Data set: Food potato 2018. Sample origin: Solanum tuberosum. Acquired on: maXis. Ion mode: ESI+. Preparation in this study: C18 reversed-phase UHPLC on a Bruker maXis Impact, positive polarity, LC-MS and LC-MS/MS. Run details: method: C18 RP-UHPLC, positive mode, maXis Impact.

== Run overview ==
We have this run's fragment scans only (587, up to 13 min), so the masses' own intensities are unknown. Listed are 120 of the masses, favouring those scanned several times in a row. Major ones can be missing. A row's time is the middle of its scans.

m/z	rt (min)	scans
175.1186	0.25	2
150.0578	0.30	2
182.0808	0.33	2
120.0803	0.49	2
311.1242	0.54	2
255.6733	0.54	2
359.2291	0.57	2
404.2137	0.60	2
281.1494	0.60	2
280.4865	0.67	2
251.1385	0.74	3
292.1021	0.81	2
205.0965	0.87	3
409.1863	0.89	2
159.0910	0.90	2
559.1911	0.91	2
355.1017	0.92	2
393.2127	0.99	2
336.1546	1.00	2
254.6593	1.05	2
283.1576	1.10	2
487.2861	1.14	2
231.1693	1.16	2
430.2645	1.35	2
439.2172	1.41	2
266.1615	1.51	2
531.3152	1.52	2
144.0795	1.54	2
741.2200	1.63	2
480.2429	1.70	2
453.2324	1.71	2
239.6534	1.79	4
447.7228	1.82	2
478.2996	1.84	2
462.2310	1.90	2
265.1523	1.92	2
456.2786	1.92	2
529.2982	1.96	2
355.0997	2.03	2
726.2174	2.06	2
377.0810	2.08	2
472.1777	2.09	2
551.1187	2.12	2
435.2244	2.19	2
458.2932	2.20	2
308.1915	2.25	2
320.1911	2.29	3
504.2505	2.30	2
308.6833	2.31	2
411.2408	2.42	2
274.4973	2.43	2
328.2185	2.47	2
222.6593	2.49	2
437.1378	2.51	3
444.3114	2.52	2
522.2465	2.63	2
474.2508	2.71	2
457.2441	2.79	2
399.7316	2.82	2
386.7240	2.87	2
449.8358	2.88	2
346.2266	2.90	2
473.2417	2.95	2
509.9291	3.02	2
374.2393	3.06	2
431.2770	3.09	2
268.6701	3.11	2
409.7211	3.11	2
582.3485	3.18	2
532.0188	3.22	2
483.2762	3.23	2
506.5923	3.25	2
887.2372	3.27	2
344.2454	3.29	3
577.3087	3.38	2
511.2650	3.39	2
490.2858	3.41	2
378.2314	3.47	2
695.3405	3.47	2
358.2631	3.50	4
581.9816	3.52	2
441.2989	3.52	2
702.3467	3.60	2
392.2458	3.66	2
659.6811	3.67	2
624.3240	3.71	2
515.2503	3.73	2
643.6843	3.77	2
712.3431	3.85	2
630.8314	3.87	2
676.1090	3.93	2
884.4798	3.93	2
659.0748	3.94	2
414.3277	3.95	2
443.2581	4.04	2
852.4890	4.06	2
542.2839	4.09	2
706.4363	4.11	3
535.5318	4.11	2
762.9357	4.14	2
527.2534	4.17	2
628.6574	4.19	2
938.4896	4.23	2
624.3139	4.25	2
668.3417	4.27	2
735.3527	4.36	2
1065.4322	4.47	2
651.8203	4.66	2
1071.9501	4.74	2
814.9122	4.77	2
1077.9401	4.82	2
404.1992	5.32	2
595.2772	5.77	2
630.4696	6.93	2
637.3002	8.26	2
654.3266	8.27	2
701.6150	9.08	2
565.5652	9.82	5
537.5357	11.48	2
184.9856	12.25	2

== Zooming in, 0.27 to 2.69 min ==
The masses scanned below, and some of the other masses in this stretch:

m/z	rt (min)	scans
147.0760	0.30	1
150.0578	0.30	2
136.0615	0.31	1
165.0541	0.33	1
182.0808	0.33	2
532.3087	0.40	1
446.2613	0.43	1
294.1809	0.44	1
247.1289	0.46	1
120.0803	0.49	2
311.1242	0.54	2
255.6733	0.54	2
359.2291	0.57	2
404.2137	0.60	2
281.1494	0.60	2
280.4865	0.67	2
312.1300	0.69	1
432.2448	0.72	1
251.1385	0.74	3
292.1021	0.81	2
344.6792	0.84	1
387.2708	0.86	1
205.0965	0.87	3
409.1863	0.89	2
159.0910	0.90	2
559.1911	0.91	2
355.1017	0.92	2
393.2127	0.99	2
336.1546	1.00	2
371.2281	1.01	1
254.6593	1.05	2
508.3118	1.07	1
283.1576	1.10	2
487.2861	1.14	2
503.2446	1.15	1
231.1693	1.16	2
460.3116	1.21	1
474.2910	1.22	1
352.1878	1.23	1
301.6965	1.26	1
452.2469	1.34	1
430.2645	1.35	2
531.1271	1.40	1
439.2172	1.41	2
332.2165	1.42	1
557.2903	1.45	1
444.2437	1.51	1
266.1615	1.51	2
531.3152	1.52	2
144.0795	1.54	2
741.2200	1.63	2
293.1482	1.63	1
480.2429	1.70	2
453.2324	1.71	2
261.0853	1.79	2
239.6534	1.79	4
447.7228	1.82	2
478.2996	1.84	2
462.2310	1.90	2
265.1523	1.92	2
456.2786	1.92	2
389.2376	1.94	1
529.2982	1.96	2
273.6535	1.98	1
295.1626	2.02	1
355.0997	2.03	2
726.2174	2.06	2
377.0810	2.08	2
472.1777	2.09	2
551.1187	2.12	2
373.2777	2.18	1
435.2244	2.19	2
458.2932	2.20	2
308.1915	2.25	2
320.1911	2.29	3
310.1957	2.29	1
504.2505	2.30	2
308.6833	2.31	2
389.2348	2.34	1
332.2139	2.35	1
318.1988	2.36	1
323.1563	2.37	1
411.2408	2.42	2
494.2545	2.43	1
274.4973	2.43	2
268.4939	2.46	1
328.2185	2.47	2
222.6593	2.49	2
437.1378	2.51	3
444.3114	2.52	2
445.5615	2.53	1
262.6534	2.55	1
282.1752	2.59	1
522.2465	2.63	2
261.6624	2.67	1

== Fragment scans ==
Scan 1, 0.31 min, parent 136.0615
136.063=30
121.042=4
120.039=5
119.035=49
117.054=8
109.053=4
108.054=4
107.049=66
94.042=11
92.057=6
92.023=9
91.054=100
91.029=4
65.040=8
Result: Ion formula C5H6N5+; adduct and structure open.

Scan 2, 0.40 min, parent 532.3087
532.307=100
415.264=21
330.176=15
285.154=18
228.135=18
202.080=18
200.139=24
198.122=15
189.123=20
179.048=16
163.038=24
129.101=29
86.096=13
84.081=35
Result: Likely formula C22H41N7O8 ([M+H]+, ion C22H42N7O8+). Estimated probability 0.94. Class: Carboxylic acids and derivatives.
Assigned peaks:
- m/z 84.081 C5H10N+
- m/z 86.096 C5H12N+
- m/z 163.038 C9H7O3+
- m/z 179.048 C13H7O+
- m/z 189.123 C8H17N2O3+
- m/z 198.122 C9H16N3O2+
- m/z 330.176 C13H24N5O5+
- m/z 415.264 C18H35N6O5+
- m/z 532.307 C22H42N7O8+ (precursor)

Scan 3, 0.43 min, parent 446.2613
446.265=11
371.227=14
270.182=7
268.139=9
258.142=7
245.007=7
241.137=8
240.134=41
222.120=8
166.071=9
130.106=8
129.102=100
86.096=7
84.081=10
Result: Likely formula C19H35N5O7 ([M+H]+, ion C19H36N5O7+). Estimated probability 0.90.
Assigned peaks:
- m/z 84.081 C5H10N+
- m/z 86.096 C5H12N+
- m/z 240.134 C11H18N3O3+
- m/z 371.227 C17H31N4O5+

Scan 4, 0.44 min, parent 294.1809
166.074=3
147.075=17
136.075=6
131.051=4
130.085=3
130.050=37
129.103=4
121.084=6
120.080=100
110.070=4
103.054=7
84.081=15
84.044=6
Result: Likely formula C15H23N3O3 ([M+H]+, ion C15H24N3O3+). Estimated probability 0.91. Class: Carboxylic acids and derivatives.
Assigned peaks:
- m/z 84.044 C4H6NO+
- m/z 84.081 C5H10N+
- m/z 103.054 C8H7+
- m/z 130.050 C5H8NO3+
- m/z 147.075 C5H11N2O3+
Chance of each structure for C15H23N3O3 [M+H]+:
- 39% phenylalanyllysine, NCCCCC(NC(=O)C(N)Cc1ccccc1)C(=O)O
- 25% Lysylphenylalanine, NCCCCC(N)C(=O)NC(Cc1ccccc1)C(=O)O
- 3% NC(CCCCNC(=O)C(N)Cc1ccccc1)C(=O)O
- 33% not listed

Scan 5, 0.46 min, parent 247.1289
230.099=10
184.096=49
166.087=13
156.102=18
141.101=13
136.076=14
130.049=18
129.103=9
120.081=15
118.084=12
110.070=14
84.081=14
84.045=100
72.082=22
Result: Likely formula C10H18N2O5 ([M+H]+, ion C10H19N2O5+). Estimated probability 0.96. Class: Carboxylic acids and derivatives.
Assigned peaks:
- m/z 72.082 C4H10N+
- m/z 84.045 C4H6NO+
- m/z 84.081 C5H10N+
- m/z 118.084 C5H12NO2+
- m/z 130.049 C5H8NO3+
- m/z 141.101 C7H13N2O+
- m/z 156.102 C8H14NO2+
- m/z 166.087 C9H12NO2+
- m/z 184.096 C9H14NO3+
- m/z 230.099 C10H16NO5+
Chance of each structure for C10H18N2O5 [M+H]+:
- 45% gamma-glutamylvaline, CC(C)C(NC(=O)CCC(N)C(=O)O)C(=O)O
- 5% 2-amino-5-[[(1S)-1-carboxybutyl]amino]-5-oxopentanoic acid, CCCC(NC(=O)CCC(N)C(=O)O)C(=O)O
- 50% not listed

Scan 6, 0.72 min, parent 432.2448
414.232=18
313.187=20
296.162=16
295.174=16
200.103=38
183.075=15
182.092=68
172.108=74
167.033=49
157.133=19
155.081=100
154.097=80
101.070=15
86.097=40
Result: Likely formula C18H33N5O7 ([M+H]+, ion C18H34N5O7+). Estimated probability 0.96.
Assigned peaks:
- m/z 86.097 C5H12N+
- m/z 101.070 C4H9N2O+
- m/z 154.097 C7H12N3O+
- m/z 155.081 C7H11N2O2+
- m/z 157.133 C8H17N2O+
- m/z 172.108 C7H14N3O2+
- m/z 182.092 C8H12N3O2+
- m/z 183.075 C8H11N2O3+
- m/z 313.187 C14H25N4O4+
- m/z 414.232 C18H32N5O6+
Chance of each structure for C18H33N5O7 [M+H]+:
- 12% CC(C)CC(NC(=O)C(C)NC(=O)C(N)CCC(N)=O)C(=O)NC(C(=O)O)C(C)O (in silico)
- 4% CCC(C)C(NC(=O)C(C)NC(=O)C(N)CCC(N)=O)C(=O)NC(C(=O)O)C(C)O (in silico)
- 84% not listed

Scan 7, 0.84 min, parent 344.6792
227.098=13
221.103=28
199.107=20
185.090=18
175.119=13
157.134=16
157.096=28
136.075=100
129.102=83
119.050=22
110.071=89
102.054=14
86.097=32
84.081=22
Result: Fragments with one fitting formula: 102.054 C4H8NO2+, 86.097 C5H12N+, 84.081 C5H10N+. Commonly read as 86.097 (leucine or isoleucine immonium), 84.081 (lysine or pipecolate immonium), though other structures fit.

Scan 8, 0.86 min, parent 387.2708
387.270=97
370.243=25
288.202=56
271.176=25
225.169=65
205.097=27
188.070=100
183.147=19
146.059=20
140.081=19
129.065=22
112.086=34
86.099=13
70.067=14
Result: Ranked ion formulas (unconfirmed): C20H36N4NaO2+, score 0.18. Precursor loses NH3 to 370.243. Fragments with one fitting formula: 70.067 C4H8N+.

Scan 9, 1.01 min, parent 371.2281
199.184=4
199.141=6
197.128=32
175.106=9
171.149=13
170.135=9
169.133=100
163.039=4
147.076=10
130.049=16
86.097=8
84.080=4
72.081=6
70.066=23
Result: Likely formula C17H30N4O5 ([M+H]+, ion C17H31N4O5+). Estimated probability 0.96.
Assigned peaks:
- m/z 70.066 C4H8N+
- m/z 72.081 C4H10N+
- m/z 86.097 C5H12N+
- m/z 130.049 C5H8NO3+
- m/z 147.076 C5H11N2O3+
- m/z 163.039 C9H7O3+
- m/z 169.133 C9H17N2O+
- m/z 171.149 C9H19N2O+
- m/z 175.106 C7H15N2O3+
- m/z 197.128 C10H17N2O2+
- m/z 199.141 C10H19N2O2+
Chance of each structure for C17H30N4O5 [M+H]+:
- 9% CC(C)C(NC(=O)C1CCCN1)C(=O)NC(C(=O)NCC(=O)O)C(C)C (in silico)
- 4% CC(C)C(NC(=O)CNC(=O)C(NC(=O)C1CCCN1)C(C)C)C(=O)O (in silico)
- 87% not listed

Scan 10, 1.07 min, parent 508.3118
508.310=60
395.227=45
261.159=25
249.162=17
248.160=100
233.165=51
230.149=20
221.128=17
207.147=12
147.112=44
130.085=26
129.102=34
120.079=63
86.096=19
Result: Likely formula C25H41N5O6 ([M+H]+, ion C25H42N5O6+). Estimated probability 1.00.
Assigned peaks:
- m/z 86.096 C5H12N+
- m/z 130.085 C6H12NO2+
- m/z 147.112 C6H15N2O2+
- m/z 207.147 C12H19N2O+
- m/z 221.128 C12H17N2O2+
- m/z 230.149 C10H20N3O3+
- m/z 233.165 C14H21N2O+
- m/z 248.160 C10H22N3O4+
- m/z 508.310 C25H42N5O6+ (precursor)
Chance of each structure for C25H41N5O6 [M+H]+:
- 12% CCC(C)C(N)C(=O)NC(Cc1ccccc1)C(=O)NC(C(=O)NC(CCCCN)C(=O)O)C(C)O (in silico)
- 88% not listed

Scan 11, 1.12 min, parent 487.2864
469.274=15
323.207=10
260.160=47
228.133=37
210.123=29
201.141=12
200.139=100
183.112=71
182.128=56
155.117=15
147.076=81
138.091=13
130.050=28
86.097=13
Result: Likely formula C21H38N6O7 ([M+H]+, ion C21H39N6O7+). Estimated probability 0.97. Class: Polypeptides.
Assigned peaks:
- m/z 86.097 C5H12N+
- m/z 130.050 C5H8NO3+
- m/z 138.091 C8H12NO+
- m/z 147.076 C5H11N2O3+
- m/z 155.117 C8H15N2O+
- m/z 182.128 C9H16N3O+
- m/z 183.112 C9H15N2O2+
- m/z 200.139 C9H18N3O2+
- m/z 210.123 C10H16N3O2+
- m/z 228.133 C10H18N3O3+
- m/z 260.160 C11H22N3O4+
- m/z 469.274 C21H37N6O6+
Chance of each structure for C21H38N6O7 [M+H]+:
- 11% CC(C)CC(NC(=O)C(NC(=O)C(N)CCC(N)=O)C(C)C)C(=O)NC(CCC(N)=O)C(=O)O (in silico)
- 4% CCC(C)C(NC(=O)C(NC(=O)C(N)CCC(N)=O)C(C)C)C(=O)NC(CCC(N)=O)C(=O)O (in silico)
- 85% not listed

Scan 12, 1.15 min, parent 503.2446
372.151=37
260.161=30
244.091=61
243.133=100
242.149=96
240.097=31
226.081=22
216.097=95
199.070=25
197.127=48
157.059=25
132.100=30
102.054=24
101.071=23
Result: Likely formula C20H34N6O9 ([M+H]+, ion C20H35N6O9+). Estimated probability 0.96. Class: Polypeptides.
Assigned peaks:
- m/z 101.071 C4H9N2O+
- m/z 102.054 C4H8NO2+
- m/z 132.100 C6H14NO2+
- m/z 157.059 C6H9N2O3+
- m/z 197.127 C10H17N2O2+
- m/z 216.097 C8H14N3O4+
- m/z 226.081 C9H12N3O4+
- m/z 240.097 C10H14N3O4+
- m/z 242.149 C11H20N3O3+
- m/z 244.091 C9H14N3O5+

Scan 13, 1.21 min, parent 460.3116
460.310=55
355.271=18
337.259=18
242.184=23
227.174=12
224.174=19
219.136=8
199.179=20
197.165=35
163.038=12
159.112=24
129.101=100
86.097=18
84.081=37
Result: Likely formula C21H41N5O6 ([M+H]+, ion C21H42N5O6+). Estimated probability 0.98.
Assigned peaks:
- m/z 84.081 C5H10N+
- m/z 86.097 C5H12N+
- m/z 159.112 C7H15N2O2+
- m/z 163.038 C9H7O3+
- m/z 197.165 C11H21N2O+
- m/z 199.179 C11H23N2O+
- m/z 219.136 C14H19O2+
- m/z 224.174 C12H22N3O+
- m/z 227.174 C12H23N2O2+
- m/z 242.184 C12H24N3O2+
- m/z 355.271 C18H35N4O3+
- m/z 460.310 C21H42N5O6+ (precursor)

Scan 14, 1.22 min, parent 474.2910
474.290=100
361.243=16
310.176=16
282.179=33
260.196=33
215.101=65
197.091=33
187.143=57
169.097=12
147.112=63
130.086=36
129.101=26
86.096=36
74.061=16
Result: Likely formula C21H39N5O7 ([M+H]+, ion C21H40N5O7+). Estimated probability 0.99. Class: Carboxylic acids and derivatives.
Assigned peaks:
- m/z 74.061 C3H8NO+
- m/z 86.096 C5H12N+
- m/z 130.086 C6H12NO2+
- m/z 147.112 C6H15N2O2+
- m/z 169.097 C8H13N2O2+
- m/z 187.143 C9H19N2O2+
- m/z 197.091 C9H13N2O3+
- m/z 215.101 C9H15N2O4+
- m/z 260.196 C12H26N3O3+
- m/z 282.179 C14H24N3O3+
- m/z 361.243 C16H33N4O5+
- m/z 474.290 C21H40N5O7+ (precursor)
Chance of each structure for C21H39N5O7 [M+H]+:
- 13% CC(=O)NC(C)C(=O)NC(C(=O)NC(CC(C)C)C(=O)NC(CCCCN)C(=O)O)C(C)O (in silico)
- 87% not listed

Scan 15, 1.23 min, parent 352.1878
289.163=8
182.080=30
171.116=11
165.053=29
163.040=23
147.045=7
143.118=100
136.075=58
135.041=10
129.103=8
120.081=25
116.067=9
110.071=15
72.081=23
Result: Likely formula C17H25N3O5 ([M+H]+, ion C17H26N3O5+). Estimated probability 0.94. Class: Polypeptides.
Assigned peaks:
- m/z 72.081 C4H10N+
- m/z 110.071 C5H8N3+
- m/z 143.118 C7H15N2O+
- m/z 147.045 C9H7O2+
- m/z 165.053 C9H9O3+
- m/z 171.116 C13H15+
- m/z 182.080 C9H12NO3+
Chance of each structure for C17H25N3O5 [M+H]+:
- 51% Ala-Val-Tyr, CC(N)C(=O)NC(C(=O)NC(Cc1ccc(O)cc1)C(=O)O)C(C)C
- 10% Val-Ala-Tyr, CC(NC(=O)C(N)C(C)C)C(=O)NC(Cc1ccc(O)cc1)C(=O)O
- 8% Gly-Leu-Tyr, CC(C)CC(NC(=O)CN)C(=O)NC(Cc1ccc(O)cc1)C(=O)O
- 31% not listed

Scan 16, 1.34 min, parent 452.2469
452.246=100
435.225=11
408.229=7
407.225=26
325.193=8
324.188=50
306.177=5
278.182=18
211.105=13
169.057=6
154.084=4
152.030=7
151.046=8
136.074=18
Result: Likely formula C19H35N5O6 ([M+Na]+, ion C19H35N5NaO6+). Estimated probability 0.93.
Assigned peaks:
- m/z 407.225 C18H32N4NaO5+
- m/z 452.246 C19H35N5NaO6+ (precursor)

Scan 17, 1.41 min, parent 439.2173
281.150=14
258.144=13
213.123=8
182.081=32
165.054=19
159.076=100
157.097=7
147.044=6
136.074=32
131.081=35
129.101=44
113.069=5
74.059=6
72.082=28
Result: Likely formula C20H30N4O7 ([M+H]+, ion C20H31N4O7+). Estimated probability 1.00. Class: Polypeptides.
Assigned peaks:
- m/z 72.082 C4H10N+
- m/z 74.059 C3H8NO+
- m/z 113.069 C5H9N2O+
- m/z 131.081 C5H11N2O2+
- m/z 147.044 C9H7O2+
- m/z 157.097 C7H13N2O2+
- m/z 159.076 C6H11N2O3+
- m/z 165.054 C9H9O3+
- m/z 182.081 C9H12NO3+
- m/z 213.123 C10H17N2O3+
- m/z 258.144 C11H20N3O4+
Chance of each structure for C20H30N4O7 [M+H]+:
- 18% CC(C)C(NC(=O)CNC(=O)C(N)C(C)O)C(=O)NC(Cc1ccc(O)cc1)C(=O)O (in silico)
- 82% not listed

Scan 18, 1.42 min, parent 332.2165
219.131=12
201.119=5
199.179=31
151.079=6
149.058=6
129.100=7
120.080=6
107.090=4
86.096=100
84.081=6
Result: Likely formula C15H29N3O5 ([M+H]+, ion C15H30N3O5+). Estimated probability 0.98.
Assigned peaks:
- m/z 84.081 C5H10N+
- m/z 86.096 C5H12N+
- m/z 149.058 C9H9O2+
- m/z 199.179 C11H23N2O+
- m/z 219.131 C9H19N2O4+

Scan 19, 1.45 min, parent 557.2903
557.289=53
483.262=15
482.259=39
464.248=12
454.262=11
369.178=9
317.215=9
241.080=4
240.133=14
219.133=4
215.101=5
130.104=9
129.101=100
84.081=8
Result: Precursor loses C2H5NO2 to 482.259. Fragments with one fitting formula: 84.081 C5H10N+.

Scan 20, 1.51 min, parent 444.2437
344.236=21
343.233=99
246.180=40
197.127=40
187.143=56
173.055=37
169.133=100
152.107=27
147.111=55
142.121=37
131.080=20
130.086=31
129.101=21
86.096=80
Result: Fragments with one fitting formula: 86.096 C5H12N+. Commonly read as 86.096 (leucine or isoleucine immonium), though other structures fit.

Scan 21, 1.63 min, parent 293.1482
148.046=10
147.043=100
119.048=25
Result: Likely formula C15H20N2O4 ([M+H]+, ion C15H21N2O4+). Estimated probability 0.99. Class: Cinnamic acids and derivatives.
Assigned peaks:
- m/z 119.048 C8H7O+
- m/z 147.043 C9H7O2+
Chance of each structure for C15H20N2O4 [M+H]+:
- 14% NC(CCCCNC(=O)C=Cc1ccc(O)cc1)C(=O)O (in silico)
- 86% not listed

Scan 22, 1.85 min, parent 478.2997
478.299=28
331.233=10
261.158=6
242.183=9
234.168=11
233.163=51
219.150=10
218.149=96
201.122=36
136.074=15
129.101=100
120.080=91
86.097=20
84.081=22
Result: Likely formula C24H39N5O5 ([M+H]+, ion C24H40N5O5+). Estimated probability 0.99. Class: Polypeptides.
Assigned peaks:
- m/z 84.081 C5H10N+
- m/z 86.097 C5H12N+
- m/z 201.122 C9H17N2O3+
- m/z 218.149 C9H20N3O3+
- m/z 233.163 C14H21N2O+
- m/z 242.183 C12H24N3O2+
- m/z 261.158 C15H21N2O2+
- m/z 478.299 C24H40N5O5+ (precursor)
Chance of each structure for C24H39N5O5 [M+H]+:
- 13% CCC(C)C(NC(=O)C(N)Cc1ccccc1)C(=O)NC(CCCCN)C(=O)NC(C)C(=O)O (in silico)
- 7% CC(C)CC(NC(=O)C(N)Cc1ccccc1)C(=O)NC(CCCCN)C(=O)NC(C)C(=O)O (in silico)
- 80% not listed

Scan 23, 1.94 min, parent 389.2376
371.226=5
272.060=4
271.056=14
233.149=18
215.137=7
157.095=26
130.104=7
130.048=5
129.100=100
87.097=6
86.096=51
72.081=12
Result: Likely formula C17H32N4O6 ([M+H]+, ion C17H33N4O6+). Estimated probability 0.93. Class: Polypeptides.
Assigned peaks:
- m/z 72.081 C4H10N+
- m/z 86.096 C5H12N+
- m/z 157.095 C7H13N2O2+
- m/z 215.137 C10H19N2O3+
- m/z 233.149 C10H21N2O4+
- m/z 371.226 C17H31N4O5+

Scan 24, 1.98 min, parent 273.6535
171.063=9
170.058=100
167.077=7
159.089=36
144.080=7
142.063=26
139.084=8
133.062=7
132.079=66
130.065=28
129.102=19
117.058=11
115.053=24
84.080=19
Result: Unassigned.

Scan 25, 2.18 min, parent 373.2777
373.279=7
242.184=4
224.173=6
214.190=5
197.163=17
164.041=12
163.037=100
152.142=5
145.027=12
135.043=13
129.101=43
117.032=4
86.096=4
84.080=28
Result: Likely formula C18H36N4O4 ([M+H]+, ion C18H37N4O4+). Estimated probability 0.97.
Assigned peaks:
- m/z 84.080 C5H10N+
- m/z 86.096 C5H12N+
- m/z 117.032 C8H5O+
- m/z 135.043 C8H7O2+
- m/z 145.027 C9H5O2+
- m/z 152.142 C10H18N+
- m/z 197.163 C11H21N2O+
- m/z 214.190 C11H24N3O+
- m/z 224.173 C12H22N3O+
- m/z 242.184 C12H24N3O2+
- m/z 373.279 C18H37N4O4+ (precursor)

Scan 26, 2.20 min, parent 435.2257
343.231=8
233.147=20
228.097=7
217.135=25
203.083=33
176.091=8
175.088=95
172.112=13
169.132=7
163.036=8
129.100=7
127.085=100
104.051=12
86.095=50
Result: Likely formula C18H34N4O6S ([M+H]+, ion C18H35N4O6S+). Estimated probability 0.95. Class: Polypeptides.
Assigned peaks:
- m/z 86.095 C5H12N+
- m/z 104.051 C4H10NS+
- m/z 127.085 C6H11N2O+
- m/z 169.132 C9H17N2O+
- m/z 175.088 C7H15N2OS+
- m/z 217.135 C10H21N2OS+
- m/z 233.147 C10H21N2O4+
- m/z 343.231 C16H31N4O4+
Chance of each structure for C18H34N4O6S [M+H]+:
- 9% CSCCC(NC(=O)C(C)N)C(=O)NC(CC(C)C)C(=O)NC(C(=O)O)C(C)O (in silico)
- 4% CCC(C)C(NC(=O)C(CCSC)NC(=O)C(C)N)C(=O)NC(C(=O)O)C(C)O (in silico)
- 87% not listed

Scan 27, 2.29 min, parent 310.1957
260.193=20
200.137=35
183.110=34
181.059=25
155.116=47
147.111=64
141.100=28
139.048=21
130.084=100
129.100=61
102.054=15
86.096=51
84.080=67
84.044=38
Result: Fragments with one fitting formula: 102.054 C4H8NO2+, 86.096 C5H12N+, 84.080 C5H10N+. Commonly read as 86.096 (leucine or isoleucine immonium), 84.080 (lysine or pipecolate immonium), though other structures fit.

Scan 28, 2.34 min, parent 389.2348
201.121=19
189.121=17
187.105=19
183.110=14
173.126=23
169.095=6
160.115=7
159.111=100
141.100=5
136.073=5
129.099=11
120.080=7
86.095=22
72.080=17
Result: Likely formula C17H32N4O6 ([M+H]+, ion C17H33N4O6+). Estimated probability 0.81. Class: Polypeptides.
Assigned peaks:
- m/z 72.080 C4H10N+
- m/z 86.095 C5H12N+
- m/z 141.100 C7H13N2O+
- m/z 159.111 C7H15N2O2+
- m/z 169.095 C8H13N2O2+
- m/z 173.126 C8H17N2O2+
- m/z 187.105 C8H15N2O3+
- m/z 189.121 C8H17N2O3+
- m/z 201.121 C9H17N2O3+
Chance of each structure for C17H32N4O6 [M+H]+:
- 10% CCC(C)C(NC(=O)C(N)CO)C(=O)NC(C(=O)NC(C)C(=O)O)C(C)C
- 5% CC(C)CC(N)C(=O)NC(CO)C(=O)NC(C(=O)NC(C)C(=O)O)C(C)C (in silico)
- 3% CCC(C)C(N)C(=O)NC(CO)C(=O)NC(C(=O)NC(C)C(=O)O)C(C)C (in silico)
- 82% not listed

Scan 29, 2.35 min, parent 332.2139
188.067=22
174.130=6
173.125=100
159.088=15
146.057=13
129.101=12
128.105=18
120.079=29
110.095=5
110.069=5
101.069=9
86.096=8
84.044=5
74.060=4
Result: Likely formula C15H29N3O5 ([M+H]+, ion C15H30N3O5+). Estimated probability 0.97.
Assigned peaks:
- m/z 74.060 C3H8NO+
- m/z 84.044 C4H6NO+
- m/z 86.096 C5H12N+
- m/z 101.069 C4H9N2O+
- m/z 110.069 C5H8N3+
- m/z 110.095 C7H12N+
- m/z 128.105 C7H14NO+
- m/z 146.057 C9H8NO+
- m/z 173.125 C8H17N2O2+
Chance of each structure for C15H29N3O5 [M+H]+:
- 13% Thr-Val-Leu, CC(C)CC(NC(=O)C(NC(=O)C(N)C(C)O)C(C)C)C(=O)O
- 7% Thr-Val-Ile, CCC(C)C(NC(=O)C(NC(=O)C(N)C(C)O)C(C)C)C(=O)O
- 80% not listed

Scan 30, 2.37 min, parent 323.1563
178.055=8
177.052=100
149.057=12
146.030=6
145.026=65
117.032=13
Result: Likely formula C16H22N2O5 ([M+H]+, ion C16H23N2O5+). Estimated probability 1.00.
Assigned peaks:
- m/z 117.032 C8H5O+
- m/z 145.026 C9H5O2+
- m/z 149.057 C9H9O2+
- m/z 177.052 C10H9O3+
Chance of each structure for C16H22N2O5 [M+H]+:
- 12% Feruloyl lysine, COc1cc(C=CC(=O)NCCCCC(N)C(=O)O)ccc1O (in silico)
- 3% COc1cc(C=CC(=O)NC(CCCCN)C(=O)O)ccc1O (in silico)
- 85% not listed

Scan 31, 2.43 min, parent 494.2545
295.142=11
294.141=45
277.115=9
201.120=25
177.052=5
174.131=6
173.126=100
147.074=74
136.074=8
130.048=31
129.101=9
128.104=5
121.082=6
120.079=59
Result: Likely formula C23H35N5O7 ([M+H]+, ion C23H36N5O7+). Estimated probability 0.98. Class: Polypeptides.
Chance of each structure for C23H35N5O7 [M+H]+:
- 8% CCC(C)C(NC(=O)C(N)CO)C(=O)NC(Cc1ccccc1)C(=O)NC(CCC(N)=O)C(=O)O (in silico)
- 5% CC(C)CC(NC(=O)C(N)CO)C(=O)NC(Cc1ccccc1)C(=O)NC(CCC(N)=O)C(=O)O (in silico)
- 87% not listed

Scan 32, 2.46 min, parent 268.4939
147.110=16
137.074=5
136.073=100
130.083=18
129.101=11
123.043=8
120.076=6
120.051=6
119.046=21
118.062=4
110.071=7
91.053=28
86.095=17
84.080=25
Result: No annotation.

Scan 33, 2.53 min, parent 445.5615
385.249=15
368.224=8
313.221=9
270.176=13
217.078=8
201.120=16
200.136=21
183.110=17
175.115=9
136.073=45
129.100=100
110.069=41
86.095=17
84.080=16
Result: Fragments with one fitting formula: 86.095 C5H12N+, 84.080 C5H10N+. Commonly read as 86.095 (leucine or isoleucine immonium), 84.080 (lysine or pipecolate immonium), though other structures fit.

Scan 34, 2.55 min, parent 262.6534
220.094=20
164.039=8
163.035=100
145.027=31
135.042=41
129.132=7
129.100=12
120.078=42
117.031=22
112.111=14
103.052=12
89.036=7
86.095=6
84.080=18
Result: Not annotated.

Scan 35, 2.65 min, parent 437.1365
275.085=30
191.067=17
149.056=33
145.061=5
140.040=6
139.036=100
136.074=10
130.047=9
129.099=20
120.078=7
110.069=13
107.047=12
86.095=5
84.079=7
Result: Best ion formula, uncertain: C21H25O10+. This scan alone may not settle the call. Some main peaks are unassigned, so the spectrum may be mixed.

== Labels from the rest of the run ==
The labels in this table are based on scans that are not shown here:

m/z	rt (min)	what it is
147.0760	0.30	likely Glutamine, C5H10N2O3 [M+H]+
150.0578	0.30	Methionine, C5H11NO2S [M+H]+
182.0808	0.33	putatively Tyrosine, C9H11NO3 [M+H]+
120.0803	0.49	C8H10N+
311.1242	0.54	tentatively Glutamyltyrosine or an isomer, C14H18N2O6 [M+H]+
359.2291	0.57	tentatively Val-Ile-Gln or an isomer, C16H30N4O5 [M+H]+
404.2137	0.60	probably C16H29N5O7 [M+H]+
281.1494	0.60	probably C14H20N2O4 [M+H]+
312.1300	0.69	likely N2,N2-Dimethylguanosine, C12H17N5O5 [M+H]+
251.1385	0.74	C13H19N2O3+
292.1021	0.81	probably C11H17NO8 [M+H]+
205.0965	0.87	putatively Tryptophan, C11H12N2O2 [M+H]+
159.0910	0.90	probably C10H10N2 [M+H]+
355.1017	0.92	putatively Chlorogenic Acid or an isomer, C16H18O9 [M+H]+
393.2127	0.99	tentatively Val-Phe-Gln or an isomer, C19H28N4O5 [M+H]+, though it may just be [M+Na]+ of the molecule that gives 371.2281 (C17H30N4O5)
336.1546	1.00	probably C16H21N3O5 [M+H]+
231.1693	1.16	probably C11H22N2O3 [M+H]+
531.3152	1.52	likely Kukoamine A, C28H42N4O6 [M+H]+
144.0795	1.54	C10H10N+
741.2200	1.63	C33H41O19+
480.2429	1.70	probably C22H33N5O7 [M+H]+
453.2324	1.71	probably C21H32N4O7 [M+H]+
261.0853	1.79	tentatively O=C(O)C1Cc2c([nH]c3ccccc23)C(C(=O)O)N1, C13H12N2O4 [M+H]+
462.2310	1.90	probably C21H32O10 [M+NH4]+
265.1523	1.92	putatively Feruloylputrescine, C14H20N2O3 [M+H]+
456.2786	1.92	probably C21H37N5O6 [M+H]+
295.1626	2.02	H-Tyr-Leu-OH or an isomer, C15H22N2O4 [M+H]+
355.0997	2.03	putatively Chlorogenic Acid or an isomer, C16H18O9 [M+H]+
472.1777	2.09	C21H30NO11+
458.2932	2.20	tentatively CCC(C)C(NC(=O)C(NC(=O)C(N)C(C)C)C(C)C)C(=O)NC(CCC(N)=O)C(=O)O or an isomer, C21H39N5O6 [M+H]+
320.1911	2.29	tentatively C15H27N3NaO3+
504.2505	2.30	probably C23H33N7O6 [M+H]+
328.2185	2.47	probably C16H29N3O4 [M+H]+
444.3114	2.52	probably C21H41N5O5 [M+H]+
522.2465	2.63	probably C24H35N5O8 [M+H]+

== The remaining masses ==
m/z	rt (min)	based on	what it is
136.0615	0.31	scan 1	probably C5H6N5+
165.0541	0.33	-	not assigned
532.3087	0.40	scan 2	probably C22H41N7O8 [M+H]+
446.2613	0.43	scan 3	probably C19H35N5O7 [M+H]+
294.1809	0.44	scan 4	probably C15H23N3O3 [M+H]+
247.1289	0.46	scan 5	probably C10H18N2O5 [M+H]+
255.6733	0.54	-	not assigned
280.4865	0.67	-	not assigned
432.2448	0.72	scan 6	probably C18H33N5O7 [M+H]+
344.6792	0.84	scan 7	not assigned
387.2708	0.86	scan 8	not assigned
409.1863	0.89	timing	probably [2M+H]+ of the molecule that gives 205.0965 (putatively Tryptophan)
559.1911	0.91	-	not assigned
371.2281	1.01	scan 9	probably C17H30N4O5 [M+H]+
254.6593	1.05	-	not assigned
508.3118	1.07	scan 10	probably C25H41N5O6 [M+H]+
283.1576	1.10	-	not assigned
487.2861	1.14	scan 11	probably C21H38N6O7 [M+H]+
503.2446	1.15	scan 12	probably C20H34N6O9 [M+H]+
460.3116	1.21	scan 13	probably C21H41N5O6 [M+H]+
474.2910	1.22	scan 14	probably C21H39N5O7 [M+H]+
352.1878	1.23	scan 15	probably C17H25N3O5 [M+H]+
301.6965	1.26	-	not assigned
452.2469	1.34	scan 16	probably C19H35N5O6 [M+Na]+
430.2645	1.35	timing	probably [M+H]+ of the molecule that gives 452.2469 (C19H35N5O6)
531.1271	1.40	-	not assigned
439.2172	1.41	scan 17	probably C20H30N4O7 [M+H]+
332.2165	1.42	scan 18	probably C15H29N3O5 [M+H]+
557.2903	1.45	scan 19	not assigned
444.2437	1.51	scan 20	not assigned
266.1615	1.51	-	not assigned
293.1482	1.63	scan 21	probably C15H20N2O4 [M+H]+
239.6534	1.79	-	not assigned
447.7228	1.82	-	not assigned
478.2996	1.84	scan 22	probably C24H39N5O5 [M+H]+
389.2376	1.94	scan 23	probably C17H32N4O6 [M+H]+
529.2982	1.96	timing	probably [2M+H]+ of the molecule that gives 265.1523 (putatively Feruloylputrescine)
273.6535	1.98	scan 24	not assigned
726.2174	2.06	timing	probably [2M+NH4]+ of the molecule that gives 355.0997 (putatively Chlorogenic Acid or an isomer)
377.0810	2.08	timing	probably [M+Na]+ of the molecule that gives 355.0997 (putatively Chlorogenic Acid or an isomer)
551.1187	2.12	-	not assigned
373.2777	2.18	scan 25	probably C18H36N4O4 [M+H]+
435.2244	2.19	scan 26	probably C18H34N4O6S [M+H]+
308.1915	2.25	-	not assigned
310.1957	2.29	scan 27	not assigned
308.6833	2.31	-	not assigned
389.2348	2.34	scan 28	probably C17H32N4O6 [M+H]+
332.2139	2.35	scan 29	probably C15H29N3O5 [M+H]+
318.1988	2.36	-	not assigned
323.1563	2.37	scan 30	probably C16H22N2O5 [M+H]+
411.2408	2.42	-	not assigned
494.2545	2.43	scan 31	probably C23H35N5O7 [M+H]+
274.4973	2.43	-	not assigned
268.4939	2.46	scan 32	not assigned
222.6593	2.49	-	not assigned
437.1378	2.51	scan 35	tentatively C21H25O10+ (the spectrum may be mixed)
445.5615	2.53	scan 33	not assigned
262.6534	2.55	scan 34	not assigned
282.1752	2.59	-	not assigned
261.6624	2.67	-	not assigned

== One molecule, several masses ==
- At 0.87 min, 2 masses probably come from one molecule, putatively Tryptophan (C11H12N2O2): 205.0965 [M+H]+ and 409.1863 [2M+H]+.
- At 1.34 min, 2 masses probably come from one molecule, C19H35N5O6: 452.2469 [M+Na]+ and 430.2645 [M+H]+.
- At 1.92 min, 2 masses probably come from one molecule, putatively Feruloylputrescine (C14H20N2O3): 265.1523 [M+H]+ and 529.2982 [2M+H]+.
- At 2.03 min, 3 masses probably come from one molecule, putatively Chlorogenic Acid or an isomer (C16H18O9): 355.0997 [M+H]+, 377.0810 [M+Na]+ and 726.2174 [2M+NH4]+.